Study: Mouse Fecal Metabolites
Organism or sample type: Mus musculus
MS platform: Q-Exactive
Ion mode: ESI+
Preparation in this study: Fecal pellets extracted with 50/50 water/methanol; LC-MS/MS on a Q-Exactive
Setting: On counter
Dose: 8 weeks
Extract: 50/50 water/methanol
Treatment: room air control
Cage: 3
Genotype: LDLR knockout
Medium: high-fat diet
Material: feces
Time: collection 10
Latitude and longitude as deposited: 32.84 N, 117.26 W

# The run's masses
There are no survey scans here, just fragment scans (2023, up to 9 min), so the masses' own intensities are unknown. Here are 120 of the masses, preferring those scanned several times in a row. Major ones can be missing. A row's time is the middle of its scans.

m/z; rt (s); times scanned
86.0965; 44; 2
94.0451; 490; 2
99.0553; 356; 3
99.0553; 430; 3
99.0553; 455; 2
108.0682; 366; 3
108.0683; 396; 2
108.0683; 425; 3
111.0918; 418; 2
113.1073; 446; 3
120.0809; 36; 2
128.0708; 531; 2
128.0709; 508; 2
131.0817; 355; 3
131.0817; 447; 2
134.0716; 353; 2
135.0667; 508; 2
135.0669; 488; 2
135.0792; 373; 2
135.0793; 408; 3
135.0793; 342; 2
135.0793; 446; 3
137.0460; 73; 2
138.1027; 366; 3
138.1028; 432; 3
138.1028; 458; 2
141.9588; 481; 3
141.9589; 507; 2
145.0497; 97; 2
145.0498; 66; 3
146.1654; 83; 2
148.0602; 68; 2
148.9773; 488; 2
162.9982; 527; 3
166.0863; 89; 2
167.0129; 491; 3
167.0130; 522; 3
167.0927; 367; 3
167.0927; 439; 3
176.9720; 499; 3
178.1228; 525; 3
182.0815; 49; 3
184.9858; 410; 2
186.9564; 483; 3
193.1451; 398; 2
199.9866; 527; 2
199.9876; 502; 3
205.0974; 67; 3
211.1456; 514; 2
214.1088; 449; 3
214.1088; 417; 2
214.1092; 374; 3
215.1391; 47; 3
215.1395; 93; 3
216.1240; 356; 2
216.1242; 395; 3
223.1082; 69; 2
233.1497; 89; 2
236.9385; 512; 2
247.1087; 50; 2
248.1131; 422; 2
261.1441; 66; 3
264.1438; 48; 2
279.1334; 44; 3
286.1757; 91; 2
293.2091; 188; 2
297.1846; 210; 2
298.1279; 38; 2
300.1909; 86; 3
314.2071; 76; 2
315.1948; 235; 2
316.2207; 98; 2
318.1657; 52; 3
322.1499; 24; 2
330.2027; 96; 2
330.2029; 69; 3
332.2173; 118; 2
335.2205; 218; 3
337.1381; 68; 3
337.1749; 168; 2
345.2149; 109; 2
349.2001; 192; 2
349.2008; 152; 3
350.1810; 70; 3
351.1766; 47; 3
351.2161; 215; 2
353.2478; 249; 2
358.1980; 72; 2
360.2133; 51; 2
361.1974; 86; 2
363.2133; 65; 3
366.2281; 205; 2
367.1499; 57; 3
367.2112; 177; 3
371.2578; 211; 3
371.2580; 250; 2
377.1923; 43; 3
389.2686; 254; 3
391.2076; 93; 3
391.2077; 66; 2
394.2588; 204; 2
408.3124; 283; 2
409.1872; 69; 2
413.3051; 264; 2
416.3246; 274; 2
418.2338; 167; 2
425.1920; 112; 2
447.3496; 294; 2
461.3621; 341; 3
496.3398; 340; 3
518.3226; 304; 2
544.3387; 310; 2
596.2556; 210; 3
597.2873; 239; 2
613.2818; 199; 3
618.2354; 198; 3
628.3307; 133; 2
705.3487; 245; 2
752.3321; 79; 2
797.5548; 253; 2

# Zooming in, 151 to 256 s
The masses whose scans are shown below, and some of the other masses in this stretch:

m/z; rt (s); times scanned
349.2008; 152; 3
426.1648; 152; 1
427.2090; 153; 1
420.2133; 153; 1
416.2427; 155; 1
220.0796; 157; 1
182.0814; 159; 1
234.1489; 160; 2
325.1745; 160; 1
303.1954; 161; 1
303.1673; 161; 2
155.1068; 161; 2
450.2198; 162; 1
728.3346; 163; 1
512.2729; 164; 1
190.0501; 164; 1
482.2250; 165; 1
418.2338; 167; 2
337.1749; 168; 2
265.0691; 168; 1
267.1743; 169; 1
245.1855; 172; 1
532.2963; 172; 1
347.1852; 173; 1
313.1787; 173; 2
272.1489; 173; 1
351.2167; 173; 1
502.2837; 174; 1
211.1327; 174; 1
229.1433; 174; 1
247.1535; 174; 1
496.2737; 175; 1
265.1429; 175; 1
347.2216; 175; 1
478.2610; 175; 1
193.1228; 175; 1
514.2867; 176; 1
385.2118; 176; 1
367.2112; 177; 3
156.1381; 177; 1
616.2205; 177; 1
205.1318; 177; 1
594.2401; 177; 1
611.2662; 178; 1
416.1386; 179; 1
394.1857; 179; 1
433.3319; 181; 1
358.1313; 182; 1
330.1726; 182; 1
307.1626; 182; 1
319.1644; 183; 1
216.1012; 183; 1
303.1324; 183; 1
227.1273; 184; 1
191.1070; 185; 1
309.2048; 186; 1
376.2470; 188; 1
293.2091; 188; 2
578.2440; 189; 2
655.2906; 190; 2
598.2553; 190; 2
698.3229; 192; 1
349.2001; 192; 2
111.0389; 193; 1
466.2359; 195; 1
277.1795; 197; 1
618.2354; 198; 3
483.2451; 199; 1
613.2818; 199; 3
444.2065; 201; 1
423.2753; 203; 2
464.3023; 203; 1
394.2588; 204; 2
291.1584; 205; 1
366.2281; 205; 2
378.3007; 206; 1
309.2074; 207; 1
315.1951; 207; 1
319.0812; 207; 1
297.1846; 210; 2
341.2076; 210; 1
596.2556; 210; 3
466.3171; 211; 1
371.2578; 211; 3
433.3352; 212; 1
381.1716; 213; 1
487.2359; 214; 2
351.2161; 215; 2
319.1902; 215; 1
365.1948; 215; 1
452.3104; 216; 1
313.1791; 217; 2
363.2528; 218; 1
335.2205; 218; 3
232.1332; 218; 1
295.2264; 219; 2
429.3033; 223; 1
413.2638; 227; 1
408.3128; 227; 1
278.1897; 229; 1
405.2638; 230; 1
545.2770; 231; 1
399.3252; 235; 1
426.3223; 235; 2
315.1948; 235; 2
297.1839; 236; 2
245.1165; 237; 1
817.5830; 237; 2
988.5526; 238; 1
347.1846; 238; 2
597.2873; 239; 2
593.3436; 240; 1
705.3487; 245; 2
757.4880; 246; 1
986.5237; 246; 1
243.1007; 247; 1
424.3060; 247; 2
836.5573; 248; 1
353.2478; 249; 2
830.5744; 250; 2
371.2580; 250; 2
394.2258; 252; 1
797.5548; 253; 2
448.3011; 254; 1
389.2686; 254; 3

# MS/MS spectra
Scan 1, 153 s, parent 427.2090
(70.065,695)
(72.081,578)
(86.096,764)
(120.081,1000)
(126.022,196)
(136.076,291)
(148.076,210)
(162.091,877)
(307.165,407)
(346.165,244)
Tentative composition C20H31N2O8+. Confidence 0.51.
Peak assignments:
70.065 = C4H8N+
72.081 = C4H10N+
86.096 = C5H12N+
120.081 = C8H10N+
136.076 = C8H10NO+
148.076 = C9H10NO+
162.091 = C10H12NO+
307.165 = C16H23N2O4+
346.165 = C19H24NO5+

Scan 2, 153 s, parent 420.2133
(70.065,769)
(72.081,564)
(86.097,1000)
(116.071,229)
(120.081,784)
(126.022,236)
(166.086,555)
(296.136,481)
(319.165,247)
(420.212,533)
Small ions: 120.081 C8H10N+, 116.071 C5H10NO2+, 86.097 C5H12N+, 72.081 C4H10N+, 70.065 C4H8N+. Formula candidates: C21H30N3O6+ 0.23.

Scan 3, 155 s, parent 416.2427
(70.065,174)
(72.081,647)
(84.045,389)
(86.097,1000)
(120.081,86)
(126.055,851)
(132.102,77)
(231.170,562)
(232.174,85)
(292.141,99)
Small ions: 120.081 C8H10N+, 86.097 C5H12N+, 84.045 C4H6NO+, 72.081 C4H10N+, 70.065 C4H8N+.

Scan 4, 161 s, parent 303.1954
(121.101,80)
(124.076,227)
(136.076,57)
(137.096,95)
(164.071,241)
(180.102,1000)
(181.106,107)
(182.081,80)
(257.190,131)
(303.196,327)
Tentative composition C19H27O3+. May be an in-source fragment. Some main peaks are unassigned, so the spectrum may be mixed.

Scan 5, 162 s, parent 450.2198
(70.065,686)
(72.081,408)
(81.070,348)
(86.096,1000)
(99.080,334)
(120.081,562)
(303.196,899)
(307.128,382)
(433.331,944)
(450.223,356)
Small ions: 120.081 C8H10N+, 86.096 C5H12N+, 81.070 C6H9+, 72.081 C4H10N+, 70.065 C4H8N+.

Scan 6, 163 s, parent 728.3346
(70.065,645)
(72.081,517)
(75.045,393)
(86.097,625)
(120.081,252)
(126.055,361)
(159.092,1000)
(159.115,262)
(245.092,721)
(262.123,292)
Small ions: 159.092 C10H11N2+, 120.081 C8H10N+, 86.097 C5H12N+, 75.045 C3H7O2+, 72.081 C4H10N+, 70.065 C4H8N+.

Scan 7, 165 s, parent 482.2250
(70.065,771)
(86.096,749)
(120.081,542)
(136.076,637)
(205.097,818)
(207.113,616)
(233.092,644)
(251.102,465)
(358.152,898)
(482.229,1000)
Small ions: 120.081 C8H10N+, 86.096 C5H12N+, 70.065 C4H8N+.

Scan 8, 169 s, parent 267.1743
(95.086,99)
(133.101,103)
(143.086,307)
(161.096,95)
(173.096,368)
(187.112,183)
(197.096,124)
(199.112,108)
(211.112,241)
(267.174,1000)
Composition C19H23O+; not identified further. Confidence 0.99.
Peak assignments:
95.086 = C7H11+
133.101 = C10H13+
143.086 = C11H11+
161.096 = C11H13O+
173.096 = C12H13O+
187.112 = C13H15O+
197.096 = C14H13O+
199.112 = C14H15O+
211.112 = C15H15O+
267.174 = C19H23O+ precursor

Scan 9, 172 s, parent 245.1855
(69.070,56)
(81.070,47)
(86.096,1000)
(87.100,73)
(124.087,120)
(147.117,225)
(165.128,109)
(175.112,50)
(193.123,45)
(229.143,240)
Ion C12H25N2O3+, likely [M+H]+ of C12H24N2O3; structure open. Confidence 1.00.
Chance of each structure for C12H24N2O3 [M+H]+:
Leucylleucine, CC(C)CC(N)C(=O)NC(CC(C)C)C(=O)O, p=28%
H-Ile-Leu-OH, CCC(C)C(N)C(=O)NC(CC(C)C)C(=O)O, p=8%
H-Leu-Ile-OH, CCC(C)C(NC(=O)C(N)CC(C)C)C(=O)O, p=6%
Isoleucylisoleucine, CCC(C)C(N)C(=O)NC(C(=O)O)C(C)CC, p=5%
something else, p=53%
Peak assignments:
69.070 = C5H9+
81.070 = C6H9+
86.096 = C5H12N+
147.117 = C11H15+
165.128 = C11H17O+

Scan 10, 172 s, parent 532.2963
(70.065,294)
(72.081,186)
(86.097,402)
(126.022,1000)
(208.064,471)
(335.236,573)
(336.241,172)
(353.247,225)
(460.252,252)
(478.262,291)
Ion C26H46NO8S+, likely [M+H]+ of C26H45NO8S; structure open. Confidence 0.94. Class: Steroids and steroid derivatives.
Chance of each structure for C26H45NO8S [M+H]+:
CC(CCC(=O)NCCS(=O)(=O)O)C1CCC2(O)C3C(O)CC4CC(O)CC(O)C4(C)C3CCC12C, p=4%
CC(CCC(=O)NCCS(=O)(=O)O)C1CCC2C3C(O)C(O)C4CC(O)CCC4(C)C3CC(O)C12C (in silico), p=3%
CC(CCC(=O)NCCS(=O)(=O)O)C1C(O)CC2C3C(O)C(O)C4CC(O)CCC4(C)C3CCC21C (in silico), p=3%
something else, p=90%
Peak assignments:
70.065 = C4H8N+
72.081 = C4H10N+
86.097 = C5H12N+
126.022 = C2H8NO3S+
208.064 = C7H14NO4S+
335.236 = C24H31O+
353.247 = C24H33O2+
460.252 = C26H38NO4S+
478.262 = C26H40NO5S+

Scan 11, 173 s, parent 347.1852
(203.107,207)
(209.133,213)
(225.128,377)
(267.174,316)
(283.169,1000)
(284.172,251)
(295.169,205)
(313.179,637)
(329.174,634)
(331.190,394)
Composition C20H27O5+; not identified further. Confidence 1.00.
Peak assignments:
203.107 = C13H15O2+
209.133 = C16H17+
225.128 = C16H17O+
267.174 = C19H23O+
283.169 = C19H23O2+
329.174 = C20H25O4+

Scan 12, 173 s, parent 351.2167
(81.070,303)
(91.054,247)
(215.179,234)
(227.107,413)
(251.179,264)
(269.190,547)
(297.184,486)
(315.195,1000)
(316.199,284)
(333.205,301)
The ion is best explained as C20H31O5+.
Peak assignments:
81.070 = C6H9+
91.054 = C7H7+
215.179 = C16H23+
251.179 = C19H23+
269.190 = C19H25O+
297.184 = C20H25O2+
315.195 = C20H27O3+
333.205 = C20H29O4+

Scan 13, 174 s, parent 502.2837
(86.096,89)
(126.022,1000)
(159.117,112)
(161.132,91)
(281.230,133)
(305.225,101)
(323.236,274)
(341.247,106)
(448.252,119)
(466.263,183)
Ion C25H44NO7S+, likely [M+H]+ of C25H43NO7S; structure open. Confidence 0.98. Class: Steroids and steroid derivatives.
Chance of each structure for C25H43NO7S [M+H]+:
CC(CC(=O)NCCS(=O)(=O)O)C1CCC2C3C(O)C(O)C4CC(O)CCC4(C)C3CCC12C (in silico), p=13%
CC(CC(=O)NCCS(=O)(=O)O)C1CCC2C3C(O)CC4CC(O)CCC4(C)C3CC(O)C12C, p=6%
CC12CCC(O)CC1CC(O)C1C2CCC2(C)C(C(CO)CC(=O)NCCS(=O)(=O)O)CCC12 (in silico), p=3%
something else, p=78%
Peak assignments:
86.096 = C5H12N+
126.022 = C2H8NO3S+
159.117 = C12H15+
161.132 = C12H17+
281.230 = C18H33S+
305.225 = C23H29+
323.236 = C23H31O+
341.247 = C23H33O2+
448.252 = C25H38NO4S+
466.263 = C25H40NO5S+

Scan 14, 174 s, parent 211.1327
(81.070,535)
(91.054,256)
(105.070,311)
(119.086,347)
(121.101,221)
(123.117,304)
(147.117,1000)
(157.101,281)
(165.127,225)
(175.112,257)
Composition C12H19O3+; not identified further. May be an in-source fragment. Confidence 1.00.
Peak assignments:
81.070 = C6H9+
91.054 = C7H7+
105.070 = C8H9+
119.086 = C9H11+
121.101 = C9H13+
123.117 = C9H15+
147.117 = C11H15+
157.101 = C12H13+
165.127 = C11H17O+
175.112 = C12H15O+

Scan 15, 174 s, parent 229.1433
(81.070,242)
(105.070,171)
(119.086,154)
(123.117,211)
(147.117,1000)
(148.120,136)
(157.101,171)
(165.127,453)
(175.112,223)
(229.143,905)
Composition C12H21O4+; not identified further. Confidence 1.00.
Peak assignments:
81.070 = C6H9+
105.070 = C8H9+
119.086 = C9H11+
123.117 = C9H15+
147.117 = C11H15+
157.101 = C12H13+
165.127 = C11H17O+
175.112 = C12H15O+
229.143 = C12H21O4+ precursor

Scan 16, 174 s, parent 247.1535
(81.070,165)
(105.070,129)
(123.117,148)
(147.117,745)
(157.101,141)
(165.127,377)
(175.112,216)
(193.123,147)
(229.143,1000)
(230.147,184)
Ion C12H23O5+, likely [M+H]+ of C12H22O5; structure open. Confidence 0.99.
Peak assignments:
81.070 = C6H9+
105.070 = C8H9+
123.117 = C9H15+
147.117 = C11H15+
157.101 = C12H13+
165.127 = C11H17O+
175.112 = C12H15O+
193.123 = C12H17O2+
229.143 = C12H21O4+

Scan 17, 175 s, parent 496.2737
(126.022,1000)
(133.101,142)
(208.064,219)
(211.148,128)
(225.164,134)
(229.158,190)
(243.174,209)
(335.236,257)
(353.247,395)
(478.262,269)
Appears at about the same time as scan 10, and the two masses fit one molecule, C26H45NO8S, as [M+H]+ there and [M+H-2H2O]+ here. The ion is then C26H42NO6S+.
Chance of each structure for C26H41NO6S [M+H]+:
CC(CCC(=O)NCCS(=O)(=O)O)C1CCC2C3CCC4CC(=O)CCC4(C)C3=CC(O)C12C (in silico), p=12%
CC(CCC(=O)NCCS(=O)(=O)O)C1CCC2C3CC(O)C4=CC(=O)CCC4(C)C3CCC12C (in silico), p=4%
something else, p=84%
Peak assignments:
126.022 = C2H8NO3S+
133.101 = C10H13+
208.064 = C7H14NO4S+
211.148 = C16H19+
225.164 = C17H21+
229.158 = C16H21O+
243.174 = C17H23O+
335.236 = C24H31O+
353.247 = C24H33O2+
478.262 = C26H40NO5S+

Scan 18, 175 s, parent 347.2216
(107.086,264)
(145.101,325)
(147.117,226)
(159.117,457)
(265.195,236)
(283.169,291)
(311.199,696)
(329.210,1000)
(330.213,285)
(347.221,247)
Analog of Digitoxigenin (CC12CCC(O)CC1CCC1C2CCC2(C)C(C3=CC(=O)OC3)CCC12O); mass difference -28.0313, -C2H4. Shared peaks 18, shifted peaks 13. Ion C21H31O4+, neutral C21H30O4. The formula is firmer than the structure.
Peak assignments:
107.086 = C8H11+
145.101 = C11H13+
147.117 = C11H15+
159.117 = C12H15+
265.195 = C20H25+
311.199 = C21H27O2+
329.210 = C21H29O3+
347.221 = C21H31O4+ precursor

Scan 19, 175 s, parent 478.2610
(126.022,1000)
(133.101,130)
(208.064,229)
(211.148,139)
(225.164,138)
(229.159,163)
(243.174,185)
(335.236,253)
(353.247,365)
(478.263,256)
Composition C26H40NO5S+; not identified further. Confidence 0.99. Class: Steroids and steroid derivatives. May be an in-source fragment.
Peak assignments:
126.022 = C2H8NO3S+
133.101 = C10H13+
208.064 = C7H14NO4S+
211.148 = C16H19+
225.164 = C17H21+
229.159 = C16H21O+
243.174 = C17H23O+
335.236 = C24H31O+
353.247 = C24H33O2+
478.263 = C26H40NO5S+ precursor

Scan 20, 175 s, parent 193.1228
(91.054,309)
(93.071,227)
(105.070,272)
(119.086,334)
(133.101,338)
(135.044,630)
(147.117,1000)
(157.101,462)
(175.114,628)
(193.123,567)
Composition C12H17O2+; not identified further. May be an in-source fragment. Confidence 1.00.
Peak assignments:
91.054 = C7H7+
93.071 = C7H9+
105.070 = C8H9+
119.086 = C9H11+
133.101 = C10H13+
135.044 = C8H7O2+
147.117 = C11H15+
157.101 = C12H13+
193.123 = C12H17O2+ precursor

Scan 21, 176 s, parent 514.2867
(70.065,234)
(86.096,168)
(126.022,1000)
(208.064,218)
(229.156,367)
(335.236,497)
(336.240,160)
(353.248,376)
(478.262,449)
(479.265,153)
Appears at about the same time as scan 10, and together they fit one molecule, C26H45NO8S, as [M+H]+ there and [M+H-H2O]+ here. From this scan alone: Level 3: C26H43NO7S | [M+H]+ | C1CC(C(C)CCC(=O)NCCS(=O)(=O)O)C2(C)C(O)CC3C(C(O)CC4CC(=O)CCC43C)C12 or isomer.
Peak assignments:
126.022 = C2H8NO3S+
208.064 = C7H14NO4S+
335.236 = C24H31O+
353.248 = C24H33O2+
478.262 = C26H40NO5S+

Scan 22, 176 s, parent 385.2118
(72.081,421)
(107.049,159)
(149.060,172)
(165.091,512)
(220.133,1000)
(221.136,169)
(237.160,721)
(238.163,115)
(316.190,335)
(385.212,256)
Tentative composition C22H29N2O4+. Confidence 0.78.
Peak assignments:
72.081 = C4H10N+
107.049 = C7H7O+
149.060 = C9H9O2+
165.091 = C10H13O2+
220.133 = C13H18NO2+
237.160 = C13H21N2O2+
316.190 = C19H26NO3+
385.212 = C22H29N2O4+ precursor

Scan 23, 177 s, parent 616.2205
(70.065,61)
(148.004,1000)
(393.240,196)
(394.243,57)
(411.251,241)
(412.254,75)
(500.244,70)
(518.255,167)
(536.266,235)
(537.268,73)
Ion C26H43NNaO10S2+, likely [M+Na]+ of C26H43NO10S2; structure open. Confidence 0.98.
Chance of each structure for C26H43NO10S2 [M+Na]+:
CC(CCC(=O)NCCS(=O)(=O)O)C1CCC2C3C(=O)CC4CC(OS(=O)(=O)O)CCC4(C)C3CC(O)C12C (in silico), p=7%
CC(CCC(=O)NCCS(=O)(=O)O)C1CCC2C3C(OS(=O)(=O)O)CC4CC(=O)CCC4(C)C3CC(O)C12C (in silico), p=4%
something else, p=89%
Peak assignments:
70.065 = C4H8N+
411.251 = C24H36NaO4+
518.255 = C26H41NNaO6S+
536.266 = C26H43NNaO7S+

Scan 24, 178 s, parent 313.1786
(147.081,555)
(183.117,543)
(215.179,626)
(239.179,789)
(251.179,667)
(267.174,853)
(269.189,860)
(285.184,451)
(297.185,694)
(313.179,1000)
Composition C20H25O3+; not identified further. Confidence 1.00.
Peak assignments:
147.081 = C10H11O+
183.117 = C14H15+
215.179 = C16H23+
239.179 = C18H23+
251.179 = C19H23+
267.174 = C19H23O+
269.189 = C19H25O+
285.184 = C19H25O2+
313.179 = C20H25O3+ precursor

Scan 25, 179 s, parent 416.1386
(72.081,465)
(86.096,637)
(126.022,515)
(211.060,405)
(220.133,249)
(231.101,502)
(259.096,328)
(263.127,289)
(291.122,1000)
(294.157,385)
Ion C18H26NO8S+, likely [M+H]+ of C18H25NO8S; structure open. Confidence 0.76.
Chance of each structure for C18H25NO8S [M+H]+:
COC1=C(OC)C(=O)C(CC=C(C)CCC(=O)NCCS(=O)(=O)O)=C(C)C1=O (in silico), p=21%
something else, p=79%
Peak assignments:
72.081 = C4H10N+
86.096 = C5H12N+
126.022 = C2H8NO3S+
211.060 = C10H11O5+
220.133 = C13H18NO2+
231.101 = C14H15O3+
259.096 = C15H15O4+
263.127 = C15H19O4+
291.122 = C16H19O5+

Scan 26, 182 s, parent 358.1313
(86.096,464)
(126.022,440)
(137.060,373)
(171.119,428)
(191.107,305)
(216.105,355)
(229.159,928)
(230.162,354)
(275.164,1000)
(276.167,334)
Small ions: 86.096 C5H12N+.

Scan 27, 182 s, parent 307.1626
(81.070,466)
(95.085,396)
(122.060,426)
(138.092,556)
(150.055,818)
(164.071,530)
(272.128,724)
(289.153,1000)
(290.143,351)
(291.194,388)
Composition C16H23N2O4+; not identified further. Confidence 0.92.
Peak assignments:
81.070 = C6H9+
95.085 = C7H11+
122.060 = C7H8NO+
138.092 = C8H12NO+
150.055 = C8H8NO2+
164.071 = C9H10NO2+
272.128 = C16H18NO3+
289.153 = C16H21N2O3+

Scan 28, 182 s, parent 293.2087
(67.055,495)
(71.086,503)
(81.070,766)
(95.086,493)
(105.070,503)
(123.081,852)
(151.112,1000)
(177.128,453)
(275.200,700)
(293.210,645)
Composition C18H29O3+; not identified further. Confidence 1.00. Class: Fatty Acyls.
Peak assignments:
67.055 = C5H7+
71.086 = C5H11+
81.070 = C6H9+
95.086 = C7H11+
105.070 = C8H9+
123.081 = C8H11O+
151.112 = C10H15O+
177.128 = C12H17O+
275.200 = C18H27O2+
293.210 = C18H29O3+ precursor

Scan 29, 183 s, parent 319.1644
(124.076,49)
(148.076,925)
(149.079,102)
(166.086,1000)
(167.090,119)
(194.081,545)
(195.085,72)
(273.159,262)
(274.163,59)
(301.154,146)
Composition C17H23N2O4+; not identified further. Confidence 1.00.
Peak assignments:
124.076 = C7H10NO+
148.076 = C9H10NO+
166.086 = C9H12NO2+
194.081 = C10H12NO3+
273.159 = C16H21N2O2+
301.154 = C17H21N2O3+

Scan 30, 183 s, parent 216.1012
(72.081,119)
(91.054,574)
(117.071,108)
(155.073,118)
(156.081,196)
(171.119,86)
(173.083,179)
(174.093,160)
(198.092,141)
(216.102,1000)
Composition C13H14NO2+; not identified further. A better scan would help confirm this. Confidence 0.97.
Peak assignments:
91.054 = C7H7+
155.073 = C11H9N+•
156.081 = C11H10N+
173.083 = C11H11NO+•
198.092 = C13H12NO+
216.102 = C13H14NO2+ precursor

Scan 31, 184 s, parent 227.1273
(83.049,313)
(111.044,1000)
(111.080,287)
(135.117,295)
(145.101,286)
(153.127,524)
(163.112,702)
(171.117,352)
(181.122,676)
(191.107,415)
Ion C12H19O4+, likely [M+H]+ of C12H18O4; structure open. Confidence 0.83.
Peak assignments:
83.049 = C5H7O+
111.044 = C6H7O2+
111.080 = C7H11O+
135.117 = C10H15+
145.101 = C11H13+
153.127 = C10H17O+
163.112 = C11H15O+
181.122 = C11H17O2+
191.107 = C12H15O2+

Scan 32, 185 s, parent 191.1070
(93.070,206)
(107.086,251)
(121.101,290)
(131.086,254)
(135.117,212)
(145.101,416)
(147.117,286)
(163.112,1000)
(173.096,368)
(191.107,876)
Elutes with scan 31, and together they fit one molecule, C12H18O4, as [M+H]+ there and [M+H-2H2O]+ here. That would make the ion C12H15O2+.
Peak assignments:
93.070 = C7H9+
107.086 = C8H11+
121.101 = C9H13+
131.086 = C10H11+
135.117 = C10H15+
145.101 = C11H13+
147.117 = C11H15+
163.112 = C11H15O+
173.096 = C12H13O+
191.107 = C12H15O2+ precursor

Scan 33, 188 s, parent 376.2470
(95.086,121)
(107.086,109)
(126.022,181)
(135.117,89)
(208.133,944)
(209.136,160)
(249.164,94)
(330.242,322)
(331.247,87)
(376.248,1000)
Tentative composition C22H34NO4+. Confidence 0.80.
Peak assignments:
95.086 = C7H11+
107.086 = C8H11+
135.117 = C10H15+
208.133 = C12H18NO2+
249.164 = C19H21+
330.242 = C21H32NO2+
376.248 = C22H34NO4+ precursor

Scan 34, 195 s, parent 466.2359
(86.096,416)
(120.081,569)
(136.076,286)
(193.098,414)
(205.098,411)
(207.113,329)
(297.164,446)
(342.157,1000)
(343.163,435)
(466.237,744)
Small ions: 120.081 C8H10N+, 86.096 C5H12N+.

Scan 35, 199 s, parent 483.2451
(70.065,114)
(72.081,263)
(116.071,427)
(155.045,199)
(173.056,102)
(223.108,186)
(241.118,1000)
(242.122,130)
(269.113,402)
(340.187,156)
Small ions: 116.071 C5H10NO2+, 72.081 C4H10N+, 70.065 C4H8N+.

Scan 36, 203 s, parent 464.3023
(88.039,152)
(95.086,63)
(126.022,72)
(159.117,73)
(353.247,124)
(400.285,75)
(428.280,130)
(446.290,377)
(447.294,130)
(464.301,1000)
Ion C26H42NO6+, likely [M+H]+ of C26H41NO6; structure open. Confidence 0.83. Class: Steroids and steroid derivatives.
Peak assignments:
88.039 = C3H6NO2+
95.086 = C7H11+
159.117 = C12H15+
353.247 = C24H33O2+
400.285 = C25H38NO3+
428.280 = C26H38NO4+
446.290 = C26H40NO5+
464.301 = C26H42NO6+ precursor

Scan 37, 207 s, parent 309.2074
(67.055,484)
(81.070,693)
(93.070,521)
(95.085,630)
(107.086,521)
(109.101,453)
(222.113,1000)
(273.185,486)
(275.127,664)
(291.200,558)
Tentative composition C18H29O4+.

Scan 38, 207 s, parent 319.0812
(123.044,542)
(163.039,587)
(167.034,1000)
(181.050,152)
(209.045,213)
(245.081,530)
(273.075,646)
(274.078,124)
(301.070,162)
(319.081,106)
[M+H]+ of C16H14O7; best candidate, uncertain: COc1cc(O)c2c(c1)OC(c1ccc(O)c(O)c1)C(O)C2=O. Confidence 0.55. Class: Flavonoids.
Chance of each structure for C16H14O7 [M+H]+:
COc1cc(O)c2c(c1)OC(c1ccc(O)c(O)c1)C(O)C2=O, p=55%
Cc1c(O)cc2c(c1O)C(=O)C(O)C(c1ccc(O)c(O)c1)O2, p=11%
Cc1c(O)cc(O)c2c1OC(c1ccc(O)c(O)c1)C(O)C2=O, p=5%
something else, p=29%
Peak assignments:
123.044 = C7H7O2+
163.039 = C9H7O3+
167.034 = C8H7O4+
181.050 = C9H9O4+
209.045 = C10H9O5+
245.081 = C14H13O4+
273.075 = C15H13O5+
301.070 = C16H13O6+
319.081 = C16H15O7+ precursor

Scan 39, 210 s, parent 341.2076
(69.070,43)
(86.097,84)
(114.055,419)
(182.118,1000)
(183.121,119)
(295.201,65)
Ion C17H29N2O5+, likely [M+H]+ of C17H28N2O5; structure open. Confidence 0.83. Class: Carboxylic acids and derivatives. A better scan would help confirm this.
Peak assignments:
69.070 = C5H9+
86.097 = C5H12N+
114.055 = C5H8NO2+
182.118 = C10H16NO2+
295.201 = C16H27N2O3+

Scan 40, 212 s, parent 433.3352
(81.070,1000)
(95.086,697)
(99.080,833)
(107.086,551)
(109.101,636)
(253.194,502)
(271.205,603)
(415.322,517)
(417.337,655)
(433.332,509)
Small ions: 109.101 C8H13+, 107.086 C8H11+, 95.086 C7H11+, 81.070 C6H9+.

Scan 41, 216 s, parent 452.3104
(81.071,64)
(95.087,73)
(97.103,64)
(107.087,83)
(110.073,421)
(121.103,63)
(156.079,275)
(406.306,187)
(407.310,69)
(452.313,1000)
Ion C24H42N3O5+, likely [M+H]+ of C24H41N3O5; structure open. Confidence 0.89. Class: Carboxylic acids and derivatives. A better scan would help confirm this.
Chance of each structure for C24H41N3O5 [M+H]+:
O=C(O)CCCCCCCCCCCCCCCCC(=O)NC(Cc1cnc[nH]1)C(=O)O (in silico), p=11%
O=C(CCCCCCCC1OC1CCCCCCCCO)NC(Cc1cnc[nH]1)C(=O)O (in silico), p=4%
something else, p=85%
Peak assignments:
81.071 = C6H9+
95.087 = C7H11+
406.306 = C23H40N3O3+
452.313 = C24H42N3O5+ precursor

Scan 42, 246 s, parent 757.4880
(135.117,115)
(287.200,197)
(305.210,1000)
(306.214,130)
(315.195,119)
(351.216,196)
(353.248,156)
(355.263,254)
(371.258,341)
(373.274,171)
Tentative composition C44H69O10+. Confidence 0.53.
Peak assignments:
135.117 = C10H15+
287.200 = C19H27O2+
305.210 = C19H29O3+
315.195 = C20H27O3+
351.216 = C20H31O5+
353.248 = C24H33O2+
355.263 = C24H35O2+
371.258 = C24H35O3+
373.274 = C24H37O3+

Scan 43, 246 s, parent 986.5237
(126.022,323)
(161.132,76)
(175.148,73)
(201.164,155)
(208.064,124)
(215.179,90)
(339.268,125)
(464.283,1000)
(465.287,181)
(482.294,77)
Small ions: 161.132 C12H17+.

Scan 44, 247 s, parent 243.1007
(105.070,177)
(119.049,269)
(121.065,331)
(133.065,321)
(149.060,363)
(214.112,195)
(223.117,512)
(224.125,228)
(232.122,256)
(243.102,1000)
Small ions: 105.070 C8H9+.

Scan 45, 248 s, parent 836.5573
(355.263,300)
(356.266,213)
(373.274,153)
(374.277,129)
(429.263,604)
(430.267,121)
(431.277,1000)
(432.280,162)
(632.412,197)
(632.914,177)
No annotation.

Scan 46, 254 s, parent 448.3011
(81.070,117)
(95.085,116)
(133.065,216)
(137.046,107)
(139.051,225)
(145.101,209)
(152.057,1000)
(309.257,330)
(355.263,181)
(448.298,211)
Tentative composition C24H43NNaO5+. Another ion of the same compound would help confirm this. Confidence 0.82.
Peak assignments:
81.070 = C6H9+
95.085 = C7H11+
133.065 = C9H9O+
145.101 = C11H13+

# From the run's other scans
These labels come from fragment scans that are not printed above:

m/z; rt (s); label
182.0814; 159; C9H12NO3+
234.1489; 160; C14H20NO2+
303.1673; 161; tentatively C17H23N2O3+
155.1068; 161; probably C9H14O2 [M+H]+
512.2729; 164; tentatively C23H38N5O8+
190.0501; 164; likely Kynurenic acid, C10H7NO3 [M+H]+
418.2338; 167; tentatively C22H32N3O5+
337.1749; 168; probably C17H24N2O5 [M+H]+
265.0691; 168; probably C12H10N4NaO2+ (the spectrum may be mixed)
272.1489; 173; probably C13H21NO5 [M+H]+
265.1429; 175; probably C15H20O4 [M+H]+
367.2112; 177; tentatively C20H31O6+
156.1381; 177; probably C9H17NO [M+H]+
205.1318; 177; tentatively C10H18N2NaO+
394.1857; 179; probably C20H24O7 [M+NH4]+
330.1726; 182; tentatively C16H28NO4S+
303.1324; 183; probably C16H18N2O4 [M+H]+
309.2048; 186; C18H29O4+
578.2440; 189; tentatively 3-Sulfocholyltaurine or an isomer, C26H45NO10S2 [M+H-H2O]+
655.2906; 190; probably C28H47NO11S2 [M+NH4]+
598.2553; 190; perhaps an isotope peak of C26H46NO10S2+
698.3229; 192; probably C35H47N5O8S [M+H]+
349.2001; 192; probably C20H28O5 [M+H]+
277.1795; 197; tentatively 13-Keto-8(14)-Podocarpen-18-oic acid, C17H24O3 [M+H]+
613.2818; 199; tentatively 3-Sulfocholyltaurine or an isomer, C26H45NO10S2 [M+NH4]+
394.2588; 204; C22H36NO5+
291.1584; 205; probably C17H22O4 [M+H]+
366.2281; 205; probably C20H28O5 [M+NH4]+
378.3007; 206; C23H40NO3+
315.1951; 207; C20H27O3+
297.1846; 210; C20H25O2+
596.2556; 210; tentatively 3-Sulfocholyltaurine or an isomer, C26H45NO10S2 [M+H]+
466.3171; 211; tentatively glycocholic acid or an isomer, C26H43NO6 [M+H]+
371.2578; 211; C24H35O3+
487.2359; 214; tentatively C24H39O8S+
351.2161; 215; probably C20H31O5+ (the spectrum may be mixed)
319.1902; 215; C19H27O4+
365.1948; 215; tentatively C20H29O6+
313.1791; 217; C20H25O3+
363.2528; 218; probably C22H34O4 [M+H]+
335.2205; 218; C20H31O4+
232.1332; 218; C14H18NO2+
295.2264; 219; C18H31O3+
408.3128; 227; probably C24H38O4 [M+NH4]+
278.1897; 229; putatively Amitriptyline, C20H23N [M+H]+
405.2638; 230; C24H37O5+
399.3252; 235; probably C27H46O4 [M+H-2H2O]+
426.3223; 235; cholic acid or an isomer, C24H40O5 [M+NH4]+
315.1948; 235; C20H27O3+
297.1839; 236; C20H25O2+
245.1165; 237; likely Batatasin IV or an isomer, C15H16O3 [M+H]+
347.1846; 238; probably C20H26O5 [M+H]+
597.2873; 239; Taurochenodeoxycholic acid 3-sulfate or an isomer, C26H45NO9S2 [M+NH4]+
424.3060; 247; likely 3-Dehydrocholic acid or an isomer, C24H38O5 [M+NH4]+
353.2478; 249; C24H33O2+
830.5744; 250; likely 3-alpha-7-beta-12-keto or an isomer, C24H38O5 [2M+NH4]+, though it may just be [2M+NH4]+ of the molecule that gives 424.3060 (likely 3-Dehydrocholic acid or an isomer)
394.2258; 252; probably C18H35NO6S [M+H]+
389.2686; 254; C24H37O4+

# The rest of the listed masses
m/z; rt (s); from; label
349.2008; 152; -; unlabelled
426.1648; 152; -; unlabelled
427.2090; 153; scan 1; tentatively C20H31N2O8+
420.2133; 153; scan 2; unlabelled
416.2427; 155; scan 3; unlabelled
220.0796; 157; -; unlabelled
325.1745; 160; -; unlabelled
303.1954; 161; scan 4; tentatively C19H27O3+ (the spectrum may be mixed)
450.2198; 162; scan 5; unlabelled
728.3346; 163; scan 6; unlabelled
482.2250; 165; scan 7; unlabelled
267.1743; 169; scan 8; C19H23O+
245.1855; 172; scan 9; probably C12H24N2O3 [M+H]+
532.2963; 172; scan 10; probably C26H45NO8S [M+H]+
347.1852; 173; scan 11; C20H27O5+
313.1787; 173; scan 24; C20H25O3+
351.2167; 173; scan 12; C20H31O5+
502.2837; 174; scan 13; probably C25H43NO7S [M+H]+
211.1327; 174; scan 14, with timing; probably [M+H-2H2O]+ of the molecule that gives 247.1535 (C12H22O5)
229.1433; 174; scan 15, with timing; probably [M+H-H2O]+ of the molecule that gives 247.1535 (C12H22O5)
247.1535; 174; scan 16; probably C12H22O5 [M+H]+
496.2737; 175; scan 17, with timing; probably [M+H-H2O]+ of the molecule that gives 514.2867 (C26H43NO7S)
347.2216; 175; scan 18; C21H31O4+
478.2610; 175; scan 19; C26H40NO5S+
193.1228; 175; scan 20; C12H17O2+
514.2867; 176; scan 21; tentatively CC(CCC(=O)NCCS(=O)(=O)O)C1CCC2C3C(O)CC4CC(=O)CCC4(C)C3CC(O)C12C or an isomer, C26H43NO7S [M+H]+
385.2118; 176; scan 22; tentatively C22H29N2O4+
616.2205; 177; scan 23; probably C26H43NO10S2 [M+Na]+
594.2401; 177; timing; probably [M+H]+ of the molecule that gives 616.2205 (C26H43NO10S2)
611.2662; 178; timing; probably [M+NH4]+ of the molecule that gives 616.2205 (C26H43NO10S2)
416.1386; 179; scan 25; probably C18H25NO8S [M+H]+
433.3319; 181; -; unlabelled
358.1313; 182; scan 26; unlabelled
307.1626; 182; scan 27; C16H23N2O4+
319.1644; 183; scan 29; C17H23N2O4+
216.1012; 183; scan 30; probably C13H14NO2+
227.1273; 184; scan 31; probably C12H18O4 [M+H]+
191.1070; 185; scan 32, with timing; probably [M+H-2H2O]+ of the molecule that gives 227.1273 (C12H18O4)
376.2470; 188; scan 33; tentatively C22H34NO4+
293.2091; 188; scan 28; C18H29O3+
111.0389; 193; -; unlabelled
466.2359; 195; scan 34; unlabelled
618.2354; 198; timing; probably [M+Na]+ of the molecule that gives 613.2818 (tentatively 3-Sulfocholyltaurine or an isomer)
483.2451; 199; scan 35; unlabelled
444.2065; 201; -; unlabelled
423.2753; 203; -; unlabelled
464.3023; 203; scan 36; probably C26H41NO6 [M+H]+
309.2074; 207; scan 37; tentatively C18H29O4+
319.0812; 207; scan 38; tentatively COc1cc(O)c2c(c1)OC(c1ccc(O)c(O)c1)C(O)C2=O, C16H14O7 [M+H]+
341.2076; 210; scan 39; probably C17H28N2O5 [M+H]+
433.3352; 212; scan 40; unlabelled
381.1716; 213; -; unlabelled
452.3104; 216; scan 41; probably C24H41N3O5 [M+H]+
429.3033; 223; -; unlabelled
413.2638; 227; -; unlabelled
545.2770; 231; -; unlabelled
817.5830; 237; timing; probably [2M+H]+ of the molecule that gives 426.3223 (cholic acid or an isomer)
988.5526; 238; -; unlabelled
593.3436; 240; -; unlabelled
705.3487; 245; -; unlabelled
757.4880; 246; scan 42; tentatively C44H69O10+
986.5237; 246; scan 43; unlabelled
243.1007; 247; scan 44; unlabelled
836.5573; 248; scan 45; unlabelled
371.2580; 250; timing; probably [M+H-2H2O]+ of the molecule that gives 424.3060 (likely 3-Dehydrocholic acid or an isomer)
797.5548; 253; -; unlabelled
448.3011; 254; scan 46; tentatively C24H43NNaO5+

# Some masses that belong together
- At 174 s, 3 masses probably come from one molecule, C12H22O5: 247.1535 [M+H]+, 229.1433 [M+H-H2O]+ and 211.1327 [M+H-2H2O]+.
- At 176 s, 2 masses probably come from one molecule, tentatively CC(CCC(=O)NCCS(=O)(=O)O)C1CCC2C3C(O)CC4CC(=O)CCC4(C)C3CC(O)C12C or an isomer (C26H43NO7S): 514.2867 [M+H]+ and 496.2737 [M+H-H2O]+.
- At 177 s, 3 masses probably come from one molecule, C26H43NO10S2: 616.2205 [M+Na]+, 594.2401 [M+H]+ and 611.2662 [M+NH4]+.
- At 184 s, 2 masses probably come from one molecule, C12H18O4: 227.1273 [M+H]+ and 191.1070 [M+H-2H2O]+.
- At 199 s, 2 masses probably come from one molecule, tentatively 3-Sulfocholyltaurine or an isomer (C26H45NO10S2): 613.2818 [M+NH4]+ and 618.2354 [M+Na]+.
- At 235 s, 2 masses probably come from one molecule, cholic acid or an isomer (C24H40O5): 426.3223 [M+NH4]+ and 817.5830 [2M+H]+.
- At 247 s, 2 masses probably come from one molecule, likely 3-Dehydrocholic acid or an isomer (C24H38O5): 424.3060 [M+NH4]+ and 371.2580 [M+H-2H2O]+.